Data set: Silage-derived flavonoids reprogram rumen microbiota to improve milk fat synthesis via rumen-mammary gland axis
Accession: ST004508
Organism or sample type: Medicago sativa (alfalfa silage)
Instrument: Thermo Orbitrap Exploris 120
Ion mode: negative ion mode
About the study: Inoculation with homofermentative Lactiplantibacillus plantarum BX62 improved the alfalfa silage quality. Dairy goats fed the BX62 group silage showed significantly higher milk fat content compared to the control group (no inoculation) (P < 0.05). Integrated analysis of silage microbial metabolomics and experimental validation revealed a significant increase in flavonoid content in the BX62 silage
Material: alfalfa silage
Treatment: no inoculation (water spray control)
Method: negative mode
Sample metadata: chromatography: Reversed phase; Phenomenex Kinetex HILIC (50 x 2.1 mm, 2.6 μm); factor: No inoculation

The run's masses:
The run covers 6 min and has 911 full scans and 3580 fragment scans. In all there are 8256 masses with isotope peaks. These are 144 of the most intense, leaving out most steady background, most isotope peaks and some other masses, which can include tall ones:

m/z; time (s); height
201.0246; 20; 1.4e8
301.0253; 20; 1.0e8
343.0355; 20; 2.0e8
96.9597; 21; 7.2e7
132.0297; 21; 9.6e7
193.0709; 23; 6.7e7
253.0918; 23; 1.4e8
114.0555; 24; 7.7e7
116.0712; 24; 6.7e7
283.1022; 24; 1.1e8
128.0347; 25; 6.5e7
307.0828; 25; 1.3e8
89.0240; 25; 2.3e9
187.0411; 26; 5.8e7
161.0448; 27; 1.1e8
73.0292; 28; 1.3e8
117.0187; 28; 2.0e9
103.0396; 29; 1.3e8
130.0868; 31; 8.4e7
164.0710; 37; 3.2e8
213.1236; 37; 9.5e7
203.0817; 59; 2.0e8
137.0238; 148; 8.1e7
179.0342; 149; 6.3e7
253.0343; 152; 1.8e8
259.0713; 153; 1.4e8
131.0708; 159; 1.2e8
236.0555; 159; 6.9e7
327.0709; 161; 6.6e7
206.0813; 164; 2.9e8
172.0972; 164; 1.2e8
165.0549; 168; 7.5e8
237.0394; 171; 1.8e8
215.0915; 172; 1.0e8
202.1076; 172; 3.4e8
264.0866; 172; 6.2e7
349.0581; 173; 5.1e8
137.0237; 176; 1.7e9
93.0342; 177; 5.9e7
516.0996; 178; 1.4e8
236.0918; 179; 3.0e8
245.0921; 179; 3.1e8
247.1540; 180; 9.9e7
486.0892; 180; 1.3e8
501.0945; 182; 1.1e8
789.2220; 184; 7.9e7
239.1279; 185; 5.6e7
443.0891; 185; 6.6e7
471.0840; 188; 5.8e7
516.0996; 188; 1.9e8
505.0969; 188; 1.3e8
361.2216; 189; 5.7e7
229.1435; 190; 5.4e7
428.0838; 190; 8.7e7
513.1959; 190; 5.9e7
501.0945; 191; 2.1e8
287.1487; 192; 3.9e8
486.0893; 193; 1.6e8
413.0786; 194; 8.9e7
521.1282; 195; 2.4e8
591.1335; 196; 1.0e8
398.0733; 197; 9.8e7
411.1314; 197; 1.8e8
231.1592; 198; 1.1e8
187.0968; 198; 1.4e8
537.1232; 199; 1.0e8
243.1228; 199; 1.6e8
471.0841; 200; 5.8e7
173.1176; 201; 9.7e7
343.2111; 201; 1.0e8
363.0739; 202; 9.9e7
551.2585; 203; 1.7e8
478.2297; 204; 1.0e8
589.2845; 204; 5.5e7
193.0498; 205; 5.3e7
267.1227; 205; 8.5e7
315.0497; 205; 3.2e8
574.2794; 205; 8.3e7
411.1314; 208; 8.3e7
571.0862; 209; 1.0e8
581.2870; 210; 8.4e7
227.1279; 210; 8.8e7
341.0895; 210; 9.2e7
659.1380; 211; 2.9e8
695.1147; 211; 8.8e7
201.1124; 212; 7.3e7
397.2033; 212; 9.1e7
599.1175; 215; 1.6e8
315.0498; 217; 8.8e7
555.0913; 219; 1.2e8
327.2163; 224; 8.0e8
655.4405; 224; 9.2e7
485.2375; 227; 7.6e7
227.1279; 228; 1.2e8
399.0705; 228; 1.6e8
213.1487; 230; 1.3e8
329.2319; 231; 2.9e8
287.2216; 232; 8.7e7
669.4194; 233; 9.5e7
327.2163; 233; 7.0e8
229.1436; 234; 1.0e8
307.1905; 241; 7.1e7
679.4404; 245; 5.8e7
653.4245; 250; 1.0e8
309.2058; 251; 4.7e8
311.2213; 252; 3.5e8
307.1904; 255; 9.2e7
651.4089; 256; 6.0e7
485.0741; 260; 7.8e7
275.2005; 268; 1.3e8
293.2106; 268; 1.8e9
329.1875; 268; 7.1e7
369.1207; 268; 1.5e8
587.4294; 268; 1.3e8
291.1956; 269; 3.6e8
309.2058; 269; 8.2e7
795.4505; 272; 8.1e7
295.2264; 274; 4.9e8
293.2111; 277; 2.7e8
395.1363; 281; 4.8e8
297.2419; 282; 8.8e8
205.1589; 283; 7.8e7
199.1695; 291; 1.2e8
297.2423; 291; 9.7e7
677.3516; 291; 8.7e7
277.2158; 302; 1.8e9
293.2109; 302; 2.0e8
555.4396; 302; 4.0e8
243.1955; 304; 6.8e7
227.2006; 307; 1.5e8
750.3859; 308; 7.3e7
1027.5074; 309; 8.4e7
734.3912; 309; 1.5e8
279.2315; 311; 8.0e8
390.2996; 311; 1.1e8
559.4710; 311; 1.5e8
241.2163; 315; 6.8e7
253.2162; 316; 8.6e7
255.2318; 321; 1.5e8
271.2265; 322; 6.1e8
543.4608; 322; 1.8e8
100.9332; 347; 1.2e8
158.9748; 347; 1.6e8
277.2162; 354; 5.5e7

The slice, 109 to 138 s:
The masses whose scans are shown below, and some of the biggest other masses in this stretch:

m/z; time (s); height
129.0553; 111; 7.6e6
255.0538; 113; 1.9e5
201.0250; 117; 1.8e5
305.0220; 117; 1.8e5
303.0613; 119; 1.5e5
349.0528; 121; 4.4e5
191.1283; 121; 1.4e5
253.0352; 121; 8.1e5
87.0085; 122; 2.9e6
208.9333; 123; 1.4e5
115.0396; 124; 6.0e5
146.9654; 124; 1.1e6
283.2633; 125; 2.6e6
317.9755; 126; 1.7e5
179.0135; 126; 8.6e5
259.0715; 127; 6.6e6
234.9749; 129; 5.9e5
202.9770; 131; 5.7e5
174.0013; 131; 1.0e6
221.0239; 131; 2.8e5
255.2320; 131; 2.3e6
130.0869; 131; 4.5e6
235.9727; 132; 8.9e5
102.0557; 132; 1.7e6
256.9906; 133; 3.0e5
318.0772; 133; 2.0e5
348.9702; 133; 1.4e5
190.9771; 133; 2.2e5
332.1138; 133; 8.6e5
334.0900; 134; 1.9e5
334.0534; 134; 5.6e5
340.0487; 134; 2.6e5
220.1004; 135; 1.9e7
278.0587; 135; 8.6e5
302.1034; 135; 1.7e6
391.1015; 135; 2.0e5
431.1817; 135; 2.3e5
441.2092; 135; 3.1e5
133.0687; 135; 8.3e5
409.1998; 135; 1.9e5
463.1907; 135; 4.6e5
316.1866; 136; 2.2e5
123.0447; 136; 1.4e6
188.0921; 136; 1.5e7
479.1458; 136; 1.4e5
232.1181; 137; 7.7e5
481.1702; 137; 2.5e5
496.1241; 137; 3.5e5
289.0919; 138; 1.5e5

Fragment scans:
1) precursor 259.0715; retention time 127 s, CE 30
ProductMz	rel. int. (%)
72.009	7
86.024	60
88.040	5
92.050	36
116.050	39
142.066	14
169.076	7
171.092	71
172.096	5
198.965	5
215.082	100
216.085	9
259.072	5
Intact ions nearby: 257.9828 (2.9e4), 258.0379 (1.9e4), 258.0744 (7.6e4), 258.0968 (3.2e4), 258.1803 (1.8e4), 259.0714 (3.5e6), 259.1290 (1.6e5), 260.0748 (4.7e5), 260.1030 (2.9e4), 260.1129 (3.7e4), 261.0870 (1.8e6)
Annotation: [M-H]- of C13H12N2O4; best candidate, uncertain: O=C(O)C1Cc2c([nH]c3ccccc23)C(C(=O)O)N1. Estimated probability 0.64. Class: Harmala alkaloids.
Peak assignments:
72.009 C2H2NO2-
86.024 C3H4NO2-
88.040 C3H6NO2-
92.050 C6H6N-
116.050 C8H6N-
142.066 C10H8N-
169.076 C11H9N2- (loss of C2H2O4)
171.092 C11H11N2- (loss of C2O4)
215.082 C12H11N2O2- (loss of CO2)
259.072 C13H11N2O4- precursor
Structure candidates for C13H12N2O4 [M-H]-, most likely first:
O=C(O)C1Cc2c([nH]c3ccccc23)C(C(=O)O)N1, p=0.64
other, p=0.36

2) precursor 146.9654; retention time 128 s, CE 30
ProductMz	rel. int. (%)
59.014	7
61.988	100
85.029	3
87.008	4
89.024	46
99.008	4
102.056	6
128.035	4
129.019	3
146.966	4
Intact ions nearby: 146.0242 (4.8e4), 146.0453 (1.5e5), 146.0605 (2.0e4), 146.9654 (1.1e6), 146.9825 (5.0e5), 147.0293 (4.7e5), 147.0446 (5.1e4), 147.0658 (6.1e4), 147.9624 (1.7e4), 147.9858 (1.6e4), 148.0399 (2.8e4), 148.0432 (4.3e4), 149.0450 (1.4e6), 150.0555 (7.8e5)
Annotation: Unassigned. The spectrum may be mixed.

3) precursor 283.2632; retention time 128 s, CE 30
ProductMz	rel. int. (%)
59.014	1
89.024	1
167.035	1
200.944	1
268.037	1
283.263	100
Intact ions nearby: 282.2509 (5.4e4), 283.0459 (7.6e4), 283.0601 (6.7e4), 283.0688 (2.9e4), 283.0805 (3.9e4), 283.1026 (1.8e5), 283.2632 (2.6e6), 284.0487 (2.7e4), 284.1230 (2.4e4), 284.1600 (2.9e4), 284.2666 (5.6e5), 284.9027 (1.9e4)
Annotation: Ion formula probably C18H35O2-.

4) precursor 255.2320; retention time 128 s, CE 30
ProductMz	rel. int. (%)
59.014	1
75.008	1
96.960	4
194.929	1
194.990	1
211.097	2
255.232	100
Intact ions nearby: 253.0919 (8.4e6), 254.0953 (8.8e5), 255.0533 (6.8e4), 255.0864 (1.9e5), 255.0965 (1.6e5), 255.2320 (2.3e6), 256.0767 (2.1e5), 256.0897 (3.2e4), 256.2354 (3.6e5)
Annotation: C16H31O2-; most likely C16H32O2 as [M-H]-. No structure assigned.

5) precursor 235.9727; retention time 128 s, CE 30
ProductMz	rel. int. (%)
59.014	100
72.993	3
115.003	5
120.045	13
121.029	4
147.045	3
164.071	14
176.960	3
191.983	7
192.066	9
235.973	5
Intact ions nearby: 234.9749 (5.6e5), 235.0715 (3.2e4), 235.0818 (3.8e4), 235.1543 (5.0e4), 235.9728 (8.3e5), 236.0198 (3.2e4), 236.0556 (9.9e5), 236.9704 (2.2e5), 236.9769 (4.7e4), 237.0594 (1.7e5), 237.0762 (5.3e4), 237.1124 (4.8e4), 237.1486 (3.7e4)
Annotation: Reads as salt cluster ion (C4H8NO6PK-). Estimated probability 0.97. The spectrum may be mixed.

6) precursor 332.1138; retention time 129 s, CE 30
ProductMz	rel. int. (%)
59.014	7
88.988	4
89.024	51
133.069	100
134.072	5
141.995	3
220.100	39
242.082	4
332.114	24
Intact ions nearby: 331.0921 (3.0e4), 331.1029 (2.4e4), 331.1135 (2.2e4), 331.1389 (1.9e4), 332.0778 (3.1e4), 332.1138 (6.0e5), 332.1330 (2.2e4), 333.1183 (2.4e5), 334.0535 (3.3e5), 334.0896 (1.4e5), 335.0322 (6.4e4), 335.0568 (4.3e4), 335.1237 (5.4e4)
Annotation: By mass alone: 89.024 C3H5O3-, 59.014 C2H3O2-. Commonly read as 89.024 (lactate), though other structures fit.

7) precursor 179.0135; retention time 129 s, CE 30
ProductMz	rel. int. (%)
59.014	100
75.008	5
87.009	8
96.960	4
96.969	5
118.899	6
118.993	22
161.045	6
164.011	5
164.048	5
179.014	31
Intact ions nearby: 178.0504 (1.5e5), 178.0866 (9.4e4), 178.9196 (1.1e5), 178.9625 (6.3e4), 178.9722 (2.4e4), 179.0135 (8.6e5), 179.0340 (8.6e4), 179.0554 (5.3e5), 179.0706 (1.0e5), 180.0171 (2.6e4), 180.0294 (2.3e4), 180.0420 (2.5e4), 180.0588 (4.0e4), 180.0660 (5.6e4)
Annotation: By mass alone: 87.009 C3H3O3-, 59.014 C2H3O2-. The spectrum may be mixed.

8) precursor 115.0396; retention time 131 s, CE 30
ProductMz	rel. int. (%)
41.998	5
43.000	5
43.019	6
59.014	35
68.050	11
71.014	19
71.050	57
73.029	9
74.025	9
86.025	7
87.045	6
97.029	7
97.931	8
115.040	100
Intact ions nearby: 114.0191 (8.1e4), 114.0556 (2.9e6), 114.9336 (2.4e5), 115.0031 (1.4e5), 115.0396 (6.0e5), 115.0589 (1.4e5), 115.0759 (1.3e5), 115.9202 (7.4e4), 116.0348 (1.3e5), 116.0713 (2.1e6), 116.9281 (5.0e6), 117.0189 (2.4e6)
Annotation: The ion is C5H7O3-. Estimated probability 1.00.
Peak assignments:
43.019 C2H3O- (loss of C3H4O2)
59.014 C2H3O2- (loss of C3H4O)
71.014 C3H3O2- (loss of C2H4O)
71.050 C4H7O- (loss of CO2)
73.029 C3H5O2- (loss of C2H2O)
87.045 C4H7O2- (loss of CO)
97.029 C5H5O2- (loss of H2O)
115.040 C5H7O3- precursor

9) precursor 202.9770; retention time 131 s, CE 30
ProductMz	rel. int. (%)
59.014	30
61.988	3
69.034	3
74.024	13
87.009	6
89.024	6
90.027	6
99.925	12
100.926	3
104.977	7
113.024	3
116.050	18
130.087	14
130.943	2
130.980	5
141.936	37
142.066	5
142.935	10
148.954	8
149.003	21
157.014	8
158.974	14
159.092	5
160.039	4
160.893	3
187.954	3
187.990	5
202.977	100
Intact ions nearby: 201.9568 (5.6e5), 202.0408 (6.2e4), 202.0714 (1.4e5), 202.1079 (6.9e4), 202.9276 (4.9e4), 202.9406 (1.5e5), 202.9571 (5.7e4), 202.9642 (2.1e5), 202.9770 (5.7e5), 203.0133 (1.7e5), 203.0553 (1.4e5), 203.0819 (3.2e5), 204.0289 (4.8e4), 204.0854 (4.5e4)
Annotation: By mass alone: 87.009 C3H3O3-. The spectrum may be mixed.

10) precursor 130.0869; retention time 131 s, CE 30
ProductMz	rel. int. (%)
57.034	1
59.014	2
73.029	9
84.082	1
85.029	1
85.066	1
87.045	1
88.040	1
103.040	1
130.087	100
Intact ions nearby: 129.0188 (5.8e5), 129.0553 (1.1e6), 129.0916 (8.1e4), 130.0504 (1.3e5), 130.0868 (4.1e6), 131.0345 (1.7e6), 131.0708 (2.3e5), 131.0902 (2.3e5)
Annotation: The ion is C6H12NO2-. Estimated probability 1.00. Class: Carboxylic acids and derivatives.
Peak assignments:
57.034 C3H5O- (loss of C3H7NO)
59.014 C2H3O2- (loss of C4H9N)
73.029 C3H5O2- (loss of C3H7N)
84.082 C5H10N- (loss of CH2O2)
85.029 C4H5O2- (loss of C2H7N)
85.066 C5H9O- (loss of CH3NO)
87.045 C4H7O2- (loss of C2H5N)
88.040 C3H6NO2- (loss of C3H6)
130.087 C6H12NO2- precursor

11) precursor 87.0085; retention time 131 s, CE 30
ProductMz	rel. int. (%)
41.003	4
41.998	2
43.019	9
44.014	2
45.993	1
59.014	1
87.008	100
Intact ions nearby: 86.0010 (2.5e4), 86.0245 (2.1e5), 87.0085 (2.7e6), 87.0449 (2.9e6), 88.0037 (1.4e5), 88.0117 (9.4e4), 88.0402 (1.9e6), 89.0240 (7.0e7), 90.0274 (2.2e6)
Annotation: The ion is C3H3O3-. Estimated probability 1.00.
Peak assignments:
41.003 C2HO- (loss of CH2O2)
43.019 C2H3O- (loss of CO2)
59.014 C2H3O2- (loss of CO)
87.008 C3H3O3- precursor

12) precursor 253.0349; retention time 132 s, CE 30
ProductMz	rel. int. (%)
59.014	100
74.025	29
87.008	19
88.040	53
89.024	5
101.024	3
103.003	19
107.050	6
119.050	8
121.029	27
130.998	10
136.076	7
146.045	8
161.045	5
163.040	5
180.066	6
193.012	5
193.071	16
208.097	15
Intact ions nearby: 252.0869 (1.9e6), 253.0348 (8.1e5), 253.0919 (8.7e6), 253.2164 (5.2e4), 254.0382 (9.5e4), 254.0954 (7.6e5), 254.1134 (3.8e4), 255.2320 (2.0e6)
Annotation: [M-H]- of C11H10O7; best candidate, uncertain: Benzoyl meso-tartaric acid, O=C(OC(C(=O)O)C(O)C(=O)O)c1ccccc1. Estimated probability 0.60. Class: Benzene and substituted derivatives. This scan alone may not settle the call. The spectrum may be mixed.
Peak assignments:
59.014 C2H3O2-
87.008 C3H3O3-
89.024 C3H5O3-
103.003 C3H3O4-
107.050 C7H7O-
119.050 C8H7O-
121.029 C7H5O2-
130.998 C4H3O5-
163.040 C9H7O3- (loss of C2H2O4)
Structure candidates for C11H10O7 [M-H]-, most likely first:
Benzoyl meso-tartaric acid, O=C(OC(C(=O)O)C(O)C(=O)O)c1ccccc1, p=0.60
4-benzoyloxy-2,3-dihydroxy-4-oxobutanoic acid, O=C(OC(=O)C(O)C(O)C(=O)O)c1ccccc1, p=0.07
other, p=0.33

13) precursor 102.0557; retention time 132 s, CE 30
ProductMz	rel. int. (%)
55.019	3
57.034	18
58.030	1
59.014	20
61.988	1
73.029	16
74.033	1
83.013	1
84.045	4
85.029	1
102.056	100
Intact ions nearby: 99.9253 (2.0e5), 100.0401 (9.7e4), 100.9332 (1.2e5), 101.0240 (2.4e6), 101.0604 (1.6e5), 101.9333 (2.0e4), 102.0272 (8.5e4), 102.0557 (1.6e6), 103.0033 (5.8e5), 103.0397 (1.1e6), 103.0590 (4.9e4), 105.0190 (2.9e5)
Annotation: C4H8NO2-; most likely C4H9NO2 as [M-H]-. No structure assigned. Estimated probability 0.98.
Peak assignments:
55.019 C3H3O- (loss of CH5NO)
57.034 C3H5O- (loss of CH3NO)
58.030 C2H4NO- (loss of C2H4O)
59.014 C2H3O2- (loss of C2H5N)
73.029 C3H5O2- (loss of CH3N)
84.045 C4H6NO- (loss of H2O)
85.029 C4H5O2- (loss of NH3)
102.056 C4H8NO2- precursor
Structure candidates for C4H9NO2 [M-H]-, most likely first:
gamma-Aminobutyric acid, NCCCC(=O)O, p=0.27
2-hydroxybutanamide, CCC(O)C(N)=O, p=0.06
other, p=0.67

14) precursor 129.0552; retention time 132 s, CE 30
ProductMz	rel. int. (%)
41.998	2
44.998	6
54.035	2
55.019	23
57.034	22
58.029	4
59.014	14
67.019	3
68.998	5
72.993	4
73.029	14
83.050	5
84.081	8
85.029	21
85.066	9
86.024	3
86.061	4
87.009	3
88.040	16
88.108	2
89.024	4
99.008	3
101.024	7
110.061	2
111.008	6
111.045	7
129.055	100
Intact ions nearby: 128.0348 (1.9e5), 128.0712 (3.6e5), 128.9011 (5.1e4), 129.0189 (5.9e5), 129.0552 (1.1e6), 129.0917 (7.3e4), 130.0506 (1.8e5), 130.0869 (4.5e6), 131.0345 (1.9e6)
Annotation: The ion is C6H9O3-. Estimated probability 1.00.
Peak assignments:
44.998 CHO2- (loss of C5H8O)
55.019 C3H3O- (loss of C3H6O2)
57.034 C3H5O- (loss of C3H4O2)
59.014 C2H3O2- (loss of C4H6O)
67.019 C4H3O- (loss of C2H6O2)
68.998 C3HO2- (loss of C3H8O)
72.993 C2HO3- (loss of C4H8)
73.029 C3H5O2- (loss of C3H4O)
83.050 C5H7O- (loss of CH2O2)
85.029 C4H5O2- (loss of C2H4O)
85.066 C5H9O- (loss of CO2)
87.009 C3H3O3- (loss of C3H6)
89.024 C3H5O3- (loss of C3H4)
99.008 C4H3O3- (loss of C2H6)
101.024 C4H5O3- (loss of C2H4)
111.045 C6H7O2- (loss of H2O)
129.055 C6H9O3- precursor

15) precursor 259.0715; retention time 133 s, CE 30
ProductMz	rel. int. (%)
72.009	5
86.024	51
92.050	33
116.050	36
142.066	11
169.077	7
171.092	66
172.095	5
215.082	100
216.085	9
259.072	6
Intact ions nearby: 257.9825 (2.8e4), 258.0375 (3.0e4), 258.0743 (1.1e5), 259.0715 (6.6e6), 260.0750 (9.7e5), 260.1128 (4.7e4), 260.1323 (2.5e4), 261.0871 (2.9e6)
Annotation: [M-H]- of C13H12N2O4; best candidate, uncertain: O=C(O)C1Cc2c([nH]c3ccccc23)C(C(=O)O)N1. Estimated probability 0.64. Class: Harmala alkaloids.
Peak assignments:
72.009 C2H2NO2-
86.024 C3H4NO2-
92.050 C6H6N-
116.050 C8H6N-
142.066 C10H8N-
169.077 C11H9N2- (loss of C2H2O4)
171.092 C11H11N2- (loss of C2O4)
215.082 C12H11N2O2- (loss of CO2)
259.072 C13H11N2O4- precursor
Structure candidates for C13H12N2O4 [M-H]-, most likely first:
O=C(O)C1Cc2c([nH]c3ccccc23)C(C(=O)O)N1, p=0.64
other, p=0.36

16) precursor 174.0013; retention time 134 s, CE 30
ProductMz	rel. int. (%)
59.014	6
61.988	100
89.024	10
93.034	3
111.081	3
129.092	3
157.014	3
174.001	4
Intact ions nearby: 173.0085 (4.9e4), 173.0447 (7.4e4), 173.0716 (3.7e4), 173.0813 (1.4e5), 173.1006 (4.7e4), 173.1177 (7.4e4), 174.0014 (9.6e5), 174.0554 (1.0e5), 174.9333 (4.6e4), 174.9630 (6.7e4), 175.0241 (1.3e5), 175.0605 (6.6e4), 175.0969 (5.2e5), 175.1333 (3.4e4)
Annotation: Unknown.

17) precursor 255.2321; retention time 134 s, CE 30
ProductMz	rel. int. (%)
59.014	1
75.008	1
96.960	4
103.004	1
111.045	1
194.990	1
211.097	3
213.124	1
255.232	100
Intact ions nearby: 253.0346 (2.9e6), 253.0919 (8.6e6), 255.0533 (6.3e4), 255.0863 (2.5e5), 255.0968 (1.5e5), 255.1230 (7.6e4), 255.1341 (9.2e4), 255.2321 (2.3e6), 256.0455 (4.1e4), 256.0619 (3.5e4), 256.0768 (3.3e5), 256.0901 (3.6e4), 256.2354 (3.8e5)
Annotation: C16H31O2-; most likely C16H32O2 as [M-H]-. No structure assigned.

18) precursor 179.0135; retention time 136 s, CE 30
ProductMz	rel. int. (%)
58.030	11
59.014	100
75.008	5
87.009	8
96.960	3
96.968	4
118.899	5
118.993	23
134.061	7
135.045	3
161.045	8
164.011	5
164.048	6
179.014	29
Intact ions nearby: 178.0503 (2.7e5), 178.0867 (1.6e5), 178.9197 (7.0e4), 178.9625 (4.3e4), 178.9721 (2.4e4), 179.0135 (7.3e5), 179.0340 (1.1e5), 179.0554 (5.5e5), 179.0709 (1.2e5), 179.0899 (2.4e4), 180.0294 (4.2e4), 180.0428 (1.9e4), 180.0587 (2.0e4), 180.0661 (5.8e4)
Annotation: By mass alone: 87.009 C3H3O3-, 75.008 C2H3O3-, 59.014 C2H3O2-, 58.030 C2H4NO-. The spectrum may be mixed.

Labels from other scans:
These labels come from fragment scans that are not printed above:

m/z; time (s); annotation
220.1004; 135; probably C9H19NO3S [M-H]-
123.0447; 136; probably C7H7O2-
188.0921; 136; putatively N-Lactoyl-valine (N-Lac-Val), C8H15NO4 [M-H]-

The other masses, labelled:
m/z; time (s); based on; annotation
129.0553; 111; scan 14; C6H9O3-
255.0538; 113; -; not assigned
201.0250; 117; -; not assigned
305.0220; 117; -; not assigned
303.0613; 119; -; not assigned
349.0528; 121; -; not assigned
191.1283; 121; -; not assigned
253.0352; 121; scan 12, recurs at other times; tentatively Benzoyl meso-tartaric acid, C11H10O7 [M-H]- (the spectrum may be mixed) (perhaps background, or a peak's tail)
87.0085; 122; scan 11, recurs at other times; C3H3O3- (perhaps background, or a peak's tail)
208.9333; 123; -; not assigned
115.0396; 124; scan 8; C5H7O3-
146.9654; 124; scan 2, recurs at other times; not assigned (perhaps background, or a peak's tail)
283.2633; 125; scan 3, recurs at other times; tentatively C18H35O2- (perhaps background, or a peak's tail)
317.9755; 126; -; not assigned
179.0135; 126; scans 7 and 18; not assigned
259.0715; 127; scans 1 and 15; tentatively O=C(O)C1Cc2c([nH]c3ccccc23)C(C(=O)O)N1, C13H12N2O4 [M-H]-
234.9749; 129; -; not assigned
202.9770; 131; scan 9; not assigned
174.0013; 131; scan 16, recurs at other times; not assigned (perhaps background, or a peak's tail)
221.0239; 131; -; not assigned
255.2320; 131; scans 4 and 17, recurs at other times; probably C16H32O2 [M-H]- (perhaps background, or a peak's tail)
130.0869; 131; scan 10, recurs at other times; C6H12NO2- (perhaps background, or a peak's tail)
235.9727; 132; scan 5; probably a salt cluster ion
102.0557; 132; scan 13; probably C4H9NO2 [M-H]-
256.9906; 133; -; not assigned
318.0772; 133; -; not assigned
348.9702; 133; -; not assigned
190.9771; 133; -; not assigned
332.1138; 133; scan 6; not assigned
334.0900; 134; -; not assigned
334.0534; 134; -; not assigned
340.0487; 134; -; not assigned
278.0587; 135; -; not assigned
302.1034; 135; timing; probably [M-H+CH3COONa]- of the molecule that gives 220.1004 (C9H19NO3S)
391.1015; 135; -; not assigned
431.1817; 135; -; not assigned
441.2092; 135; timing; probably [2M-H]- of the molecule that gives 220.1004 (C9H19NO3S)
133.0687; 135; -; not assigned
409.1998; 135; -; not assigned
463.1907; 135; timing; probably [2M+Na-2H]- of the molecule that gives 220.1004 (C9H19NO3S)
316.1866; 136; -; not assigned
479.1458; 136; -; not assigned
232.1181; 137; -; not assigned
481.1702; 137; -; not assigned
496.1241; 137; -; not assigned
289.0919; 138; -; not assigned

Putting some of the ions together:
- At 135 s, 4 masses probably come from one molecule, C9H19NO3S: 220.1004 [M-H]-, 302.1034 [M-H+CH3COONa]-, 441.2092 [2M-H]- and 463.1907 [2M+Na-2H]-.